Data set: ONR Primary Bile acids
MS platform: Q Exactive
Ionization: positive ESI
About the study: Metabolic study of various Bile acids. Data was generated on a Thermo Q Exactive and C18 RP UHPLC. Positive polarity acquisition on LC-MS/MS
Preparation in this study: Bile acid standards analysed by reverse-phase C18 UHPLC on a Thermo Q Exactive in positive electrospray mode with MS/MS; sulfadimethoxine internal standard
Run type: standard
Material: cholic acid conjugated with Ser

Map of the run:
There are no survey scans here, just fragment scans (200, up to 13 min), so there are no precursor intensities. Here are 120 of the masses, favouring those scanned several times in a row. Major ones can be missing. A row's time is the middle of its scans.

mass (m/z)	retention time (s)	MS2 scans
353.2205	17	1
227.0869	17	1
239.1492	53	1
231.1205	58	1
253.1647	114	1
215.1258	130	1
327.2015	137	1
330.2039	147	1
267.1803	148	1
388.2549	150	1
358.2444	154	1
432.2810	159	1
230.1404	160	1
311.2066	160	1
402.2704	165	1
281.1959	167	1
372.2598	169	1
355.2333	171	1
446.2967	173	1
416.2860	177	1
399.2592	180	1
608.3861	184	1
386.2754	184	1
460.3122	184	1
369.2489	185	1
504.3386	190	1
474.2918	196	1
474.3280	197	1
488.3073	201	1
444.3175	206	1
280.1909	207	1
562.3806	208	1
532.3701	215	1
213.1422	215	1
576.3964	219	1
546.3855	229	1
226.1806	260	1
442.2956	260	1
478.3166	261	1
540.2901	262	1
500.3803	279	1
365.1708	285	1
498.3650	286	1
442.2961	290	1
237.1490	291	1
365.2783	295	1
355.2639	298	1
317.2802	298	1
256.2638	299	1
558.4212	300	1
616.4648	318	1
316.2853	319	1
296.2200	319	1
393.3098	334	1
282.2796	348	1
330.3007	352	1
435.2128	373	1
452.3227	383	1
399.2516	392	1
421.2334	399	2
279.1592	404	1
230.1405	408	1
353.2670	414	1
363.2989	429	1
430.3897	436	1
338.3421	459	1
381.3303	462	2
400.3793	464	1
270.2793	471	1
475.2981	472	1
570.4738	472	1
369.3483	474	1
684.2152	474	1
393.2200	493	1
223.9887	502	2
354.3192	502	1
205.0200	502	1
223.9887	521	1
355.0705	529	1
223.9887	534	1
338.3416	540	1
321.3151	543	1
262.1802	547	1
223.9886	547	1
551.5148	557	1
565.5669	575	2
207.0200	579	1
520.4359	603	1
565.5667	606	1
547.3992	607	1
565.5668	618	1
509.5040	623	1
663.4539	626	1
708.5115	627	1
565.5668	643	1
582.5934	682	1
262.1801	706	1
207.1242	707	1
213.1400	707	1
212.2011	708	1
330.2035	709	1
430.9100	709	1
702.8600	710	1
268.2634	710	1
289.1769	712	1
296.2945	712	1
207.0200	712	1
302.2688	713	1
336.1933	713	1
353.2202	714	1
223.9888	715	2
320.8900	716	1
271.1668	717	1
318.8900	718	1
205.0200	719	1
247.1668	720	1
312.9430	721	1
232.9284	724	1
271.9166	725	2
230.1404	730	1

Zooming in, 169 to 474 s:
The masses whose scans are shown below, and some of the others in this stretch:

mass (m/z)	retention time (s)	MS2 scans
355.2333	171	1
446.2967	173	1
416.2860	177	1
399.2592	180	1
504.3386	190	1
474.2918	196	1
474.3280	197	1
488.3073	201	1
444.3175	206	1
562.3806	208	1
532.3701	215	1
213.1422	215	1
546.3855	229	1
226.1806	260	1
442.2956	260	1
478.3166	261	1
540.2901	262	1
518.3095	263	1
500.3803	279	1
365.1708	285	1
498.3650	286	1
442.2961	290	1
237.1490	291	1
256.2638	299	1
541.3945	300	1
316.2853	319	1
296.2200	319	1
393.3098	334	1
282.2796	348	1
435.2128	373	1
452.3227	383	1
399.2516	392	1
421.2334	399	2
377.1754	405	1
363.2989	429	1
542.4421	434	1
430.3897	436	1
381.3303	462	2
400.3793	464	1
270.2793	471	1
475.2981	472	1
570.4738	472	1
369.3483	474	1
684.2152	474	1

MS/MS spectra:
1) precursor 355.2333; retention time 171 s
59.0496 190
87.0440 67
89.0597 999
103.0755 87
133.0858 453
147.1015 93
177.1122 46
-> C16H35O8+; most likely C16H34O8 as [M+H]+. No structure assigned. Likely class: Organooxygen compounds.
Fragment ions:
m/z 59.0496 C3H7O+
m/z 87.0440 C4H7O2+
m/z 89.0597 C4H9O2+
m/z 103.0755 C5H11O2+
m/z 133.0858 C6H13O3+
m/z 147.1015 C7H15O3+
m/z 177.1122 C8H17O4+ loss of C8H18O4
Structure candidates for C16H34O8 [M+H]+, most likely first:
COCCOCCOCCOCCOCCOCCOCCOC 0.23
COCCOCCOCCOCCOCCOCCOCCCO 0.05
other 0.72

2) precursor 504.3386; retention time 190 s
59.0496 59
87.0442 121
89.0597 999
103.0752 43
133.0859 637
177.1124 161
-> Tentatively CCOCCOCCOCCOCCOCCOCCOCCOCCOCCOCCO (C22H46O11, [M+NH4]+). Likely class: Organooxygen compounds.
Fragment ions:
m/z 59.0496 C3H7O+
m/z 87.0442 C4H7O2+
m/z 89.0597 C4H9O2+
m/z 103.0752 C5H11O2+
m/z 133.0859 C6H13O3+
m/z 177.1124 C8H17O4+
Structure candidates for C22H46O11 [M+NH4]+, most likely first:
CCOCCOCCOCCOCCOCCOCCOCCOCCOCCOCCO 0.62
OCCOCCOCCOCCOCCCCOCCOCCOCCOCCOCCO 0.03
other 0.35

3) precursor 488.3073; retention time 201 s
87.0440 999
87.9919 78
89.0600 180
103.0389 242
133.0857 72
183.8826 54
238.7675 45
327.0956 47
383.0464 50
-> Candidate ion formulas, none certain: C21H46NO11+ 0.68. Top candidate: [M+NH4]+ of C21H42O11. Under C21H46NO11+: fragment formulas: 133.0857 C6H13O3+, 103.0389 C4H7O3+, 89.0600 C4H9O2+, 87.0440 C4H7O2+.

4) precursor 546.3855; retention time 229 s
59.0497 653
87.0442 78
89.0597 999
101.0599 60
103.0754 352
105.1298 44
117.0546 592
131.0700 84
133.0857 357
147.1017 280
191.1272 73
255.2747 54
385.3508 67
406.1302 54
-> Ion formula probably C25H56NO11+. Likely class: Organooxygen compounds.
Fragment ions:
m/z 59.0497 C3H7O+
m/z 87.0442 C4H7O2+
m/z 89.0597 C4H9O2+
m/z 101.0599 C5H9O2+
m/z 103.0754 C5H11O2+
m/z 117.0546 C5H9O3+
m/z 131.0700 C6H11O3+
m/z 133.0857 C6H13O3+
m/z 147.1017 C7H15O3+
m/z 191.1272 C9H19O4+
Structure candidates for C25H52O11 [M+NH4]+, most likely first:
CCCCOCCOCCOCCOCCOCCOCCOCCOCCOCCOCCOC 0.24
other 0.76

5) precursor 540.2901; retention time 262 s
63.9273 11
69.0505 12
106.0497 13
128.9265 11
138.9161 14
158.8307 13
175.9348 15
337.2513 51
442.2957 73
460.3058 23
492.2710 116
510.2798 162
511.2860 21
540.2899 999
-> Mass differences fit CH2O to 510.2798. Fragments with one fitting formula: 106.0497 C3H8NO3+. Candidate ion formulas, none certain: C28H47NO5PS+ 0.10.

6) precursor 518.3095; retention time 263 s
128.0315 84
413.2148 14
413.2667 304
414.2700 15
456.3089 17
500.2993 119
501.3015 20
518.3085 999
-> Putatively Ser-CA (C27H45NO7, [M+Na]+): CC(CCC(=O)NC(CO)C(=O)O)C1CCC2C3C(O)CC4CC(O)CCC4(C)C3CC(O)C12C The spectrum does not separate it from Ser-aMCA (CC(CCC(=O)NC(CO)C(=O)O)C1CCC2C3C(O)C(O)C4CC(O)CCC4(C)C3CCC12C). (Lipids and lipid-like molecules / Steroids and steroid derivatives).
Fragment ions:
m/z 128.0315 C3H7NNaO3+
m/z 413.2667 C24H38NaO4+ loss of C3H7NO3
m/z 456.3089 C26H43NNaO4+ loss of CH2O3
m/z 500.2993 C27H43NNaO6+ loss of H2O
m/z 518.3085 C27H45NNaO7+ precursor

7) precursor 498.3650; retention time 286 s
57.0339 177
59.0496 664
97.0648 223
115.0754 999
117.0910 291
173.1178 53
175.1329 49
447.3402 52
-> C24H52NO9+; most likely C24H48O9 as [M+NH4]+. No structure assigned. Likely class: Organooxygen compounds.
Fragment ions:
m/z 57.0339 C3H5O+
m/z 59.0496 C3H7O+
m/z 97.0648 C6H9O+
m/z 115.0754 C6H11O2+
m/z 117.0910 C6H13O2+
m/z 173.1178 C9H17O3+
m/z 175.1329 C9H19O3+

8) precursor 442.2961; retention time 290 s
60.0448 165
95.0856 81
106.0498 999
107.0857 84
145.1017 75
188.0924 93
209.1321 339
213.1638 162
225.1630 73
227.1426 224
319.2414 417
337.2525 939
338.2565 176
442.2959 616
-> C27H40NO4+; most likely C27H43NO6 as [M+H-2H2O]+. No structure assigned. Likely class: Steroids and steroid derivatives.
Fragment ions:
m/z 60.0448 C2H6NO+
m/z 95.0856 C7H11+
m/z 106.0498 C3H8NO3+
m/z 107.0857 C8H11+
m/z 145.1017 C11H13+
m/z 188.0924 C8H14NO4+
m/z 209.1321 C16H17+
m/z 213.1638 C16H21+
m/z 225.1630 C17H21+
m/z 227.1426 C16H19O+
m/z 319.2414 C24H31+ loss of C3H9NO4
m/z 337.2525 C24H33O+ loss of C3H7NO3
m/z 442.2959 C27H40NO4+ precursor
Structure candidates for C27H43NO6 [M+H-2H2O]+, most likely first:
CC(CCC(=O)NC(CO)C(=O)O)C1CCC2=C3CCC4CC(O)CCC4(C)C3CC(O)C21C (in silico) 0.15
other 0.85

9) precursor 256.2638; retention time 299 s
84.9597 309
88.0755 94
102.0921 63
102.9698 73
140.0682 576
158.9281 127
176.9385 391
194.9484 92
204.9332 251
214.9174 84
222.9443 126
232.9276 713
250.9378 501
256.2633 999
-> The ion is C16H34NO+. Some main peaks are unassigned, so the spectrum may be mixed.

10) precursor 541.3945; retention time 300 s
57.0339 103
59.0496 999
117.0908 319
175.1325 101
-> [M+H]+ of C27H56O10, probably PPG (9), CC(O)COC(C)COC(C)COC(C)COC(C)COC(C)COC(C)COC(C)COC(C)CO. Likely class: Organooxygen compounds.
Fragment ions:
m/z 57.0339 C3H5O+
m/z 59.0496 C3H7O+
m/z 117.0908 C6H13O2+
m/z 175.1325 C9H19O3+
Structure candidates for C27H56O10 [M+H]+, most likely first:
PPG (9), CC(O)COC(C)COC(C)COC(C)COC(C)COC(C)COC(C)COC(C)COC(C)CO 0.70
other 0.30

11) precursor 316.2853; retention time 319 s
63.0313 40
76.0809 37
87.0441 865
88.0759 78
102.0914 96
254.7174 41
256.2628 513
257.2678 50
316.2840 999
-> Tentatively 2-[dodecyl(2-hydroxyethyl)amino]ethyl acetate, CCCCCCCCCCCCN(CCO)CCOC(C)=O or a related isomer (C18H37NO3, [M+H]+).
Fragment ions:
m/z 87.0441 C4H7O2+
m/z 88.0759 C4H10NO+
m/z 102.0914 C5H12NO+
m/z 256.2628 C16H34NO+ loss of C2H4O2
m/z 316.2840 C18H38NO3+ precursor

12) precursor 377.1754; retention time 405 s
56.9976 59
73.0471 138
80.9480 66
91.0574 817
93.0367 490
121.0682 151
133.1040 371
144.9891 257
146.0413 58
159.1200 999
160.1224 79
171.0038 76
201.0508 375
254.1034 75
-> Fragments with one fitting formula: 56.9976 C2HO2+. Candidate ion formulas, none certain: C19H30NaO4S+ 0.11.

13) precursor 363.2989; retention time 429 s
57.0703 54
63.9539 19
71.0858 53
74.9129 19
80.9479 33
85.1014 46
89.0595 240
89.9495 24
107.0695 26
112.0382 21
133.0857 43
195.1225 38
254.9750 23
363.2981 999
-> Fragments with one fitting formula: 133.0857 C6H13O3+, 89.0595 C4H9O2+, 85.1014 C6H13+, 71.0858 C5H11+, 57.0703 C4H9+. Often a marker: 133.0857 (polyethylene glycol unit), 89.0595 (polyethylene glycol unit); isomers are possible.

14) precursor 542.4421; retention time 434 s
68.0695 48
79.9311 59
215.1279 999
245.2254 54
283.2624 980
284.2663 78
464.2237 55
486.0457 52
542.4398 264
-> Ion formula probably C31H60NO6+.
Fragment ions:
m/z 215.1279 C11H19O4+
m/z 283.2624 C18H35O2+
m/z 542.4398 C31H60NO6+ precursor
Structure candidates for C31H60NO6 [M]+, most likely first:
CCCCCCCCCCCCCCCC(=O)OCC[N+](C)(C)CCOC(=O)CCCCCCCC(=O)O (in silico) 0.15
other 0.85

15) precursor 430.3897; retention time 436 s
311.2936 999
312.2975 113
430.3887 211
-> Ion formula probably C25H52NO4+.
Fragment ions:
m/z 311.2936 C20H39O2+ loss of C5H13NO2
m/z 430.3887 C25H52NO4+ precursor
Structure candidates for C25H52NO4 [M]+, most likely first:
bis(2-hydroxyethyl)-methyl-(2-octadecanoyloxyethyl)azanium, CCCCCCCCCCCCCCCCCC(=O)OCC[N+](C)(CCO)CCO 0.45
other 0.55

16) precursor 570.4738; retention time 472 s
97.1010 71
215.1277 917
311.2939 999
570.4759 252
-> Candidate ion formulas, none certain: C33H64NO6+ 0.71. Under C33H64NO6+: assigned ions: 311.2939 C20H39O2+, 215.1277 C11H19O4+, 97.1010 C7H13+.

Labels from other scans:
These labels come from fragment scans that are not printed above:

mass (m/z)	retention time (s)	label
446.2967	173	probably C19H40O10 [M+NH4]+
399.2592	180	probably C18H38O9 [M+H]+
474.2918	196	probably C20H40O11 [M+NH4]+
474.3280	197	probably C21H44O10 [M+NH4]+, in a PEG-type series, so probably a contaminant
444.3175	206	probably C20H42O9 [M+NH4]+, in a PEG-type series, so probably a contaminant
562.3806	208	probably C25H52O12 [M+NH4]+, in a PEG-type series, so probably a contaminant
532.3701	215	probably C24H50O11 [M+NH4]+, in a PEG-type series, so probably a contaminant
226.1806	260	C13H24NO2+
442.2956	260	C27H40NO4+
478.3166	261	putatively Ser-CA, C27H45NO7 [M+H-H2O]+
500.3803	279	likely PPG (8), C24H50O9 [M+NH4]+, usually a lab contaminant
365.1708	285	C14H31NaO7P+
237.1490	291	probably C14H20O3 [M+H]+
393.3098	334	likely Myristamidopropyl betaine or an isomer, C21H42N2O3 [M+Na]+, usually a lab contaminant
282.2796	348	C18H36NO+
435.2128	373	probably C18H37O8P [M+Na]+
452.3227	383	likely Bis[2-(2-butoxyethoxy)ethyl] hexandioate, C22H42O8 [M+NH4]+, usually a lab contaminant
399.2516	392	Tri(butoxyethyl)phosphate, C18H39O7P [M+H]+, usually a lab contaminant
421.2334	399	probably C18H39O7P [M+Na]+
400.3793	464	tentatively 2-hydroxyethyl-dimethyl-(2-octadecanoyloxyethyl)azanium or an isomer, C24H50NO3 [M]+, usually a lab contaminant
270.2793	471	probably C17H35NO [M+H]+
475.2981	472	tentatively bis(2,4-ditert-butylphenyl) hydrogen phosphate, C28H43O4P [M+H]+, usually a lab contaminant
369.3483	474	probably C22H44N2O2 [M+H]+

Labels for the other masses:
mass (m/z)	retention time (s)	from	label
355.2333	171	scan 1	probably C16H34O8 [M+H]+
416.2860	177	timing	probably [M+NH4]+ of the molecule that gives 399.2592 (C18H38O9)
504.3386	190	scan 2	tentatively CCOCCOCCOCCOCCOCCOCCOCCOCCOCCOCCO, C22H46O11 [M+NH4]+, usually a lab contaminant
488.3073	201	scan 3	unknown
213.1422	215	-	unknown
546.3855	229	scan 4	tentatively C25H56NO11+
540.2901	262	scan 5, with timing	probably [M+2Na-H]+ of the molecule that gives 518.3095 (putatively Ser-CA or an isomer)
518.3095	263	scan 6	putatively Ser-CA or an isomer, C27H45NO7 [M+Na]+
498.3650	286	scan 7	probably C24H48O9 [M+NH4]+
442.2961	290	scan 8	probably C27H43NO6 [M+H-2H2O]+
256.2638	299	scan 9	probably C16H34NO+ (the spectrum may be mixed)
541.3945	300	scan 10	likely PPG (9), C27H56O10 [M+H]+, usually a lab contaminant
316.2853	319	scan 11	tentatively 2-[dodecyl(2-hydroxyethyl)amino]ethyl acetate or an isomer, C18H37NO3 [M+H]+, usually a lab contaminant
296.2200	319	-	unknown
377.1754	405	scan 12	unknown
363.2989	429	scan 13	unknown
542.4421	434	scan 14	tentatively C31H60NO6+
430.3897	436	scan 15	tentatively C25H52NO4+
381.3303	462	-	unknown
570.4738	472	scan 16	unknown
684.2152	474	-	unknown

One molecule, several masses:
- At 180 s, 2 masses probably come from one molecule, C18H38O9: 399.2592 [M+H]+ and 416.2860 [M+NH4]+.
- At 263 s, 2 masses probably come from one molecule, putatively Ser-CA or an isomer (C27H45NO7): 518.3095 [M+Na]+ and 540.2901 [M+2Na-H]+.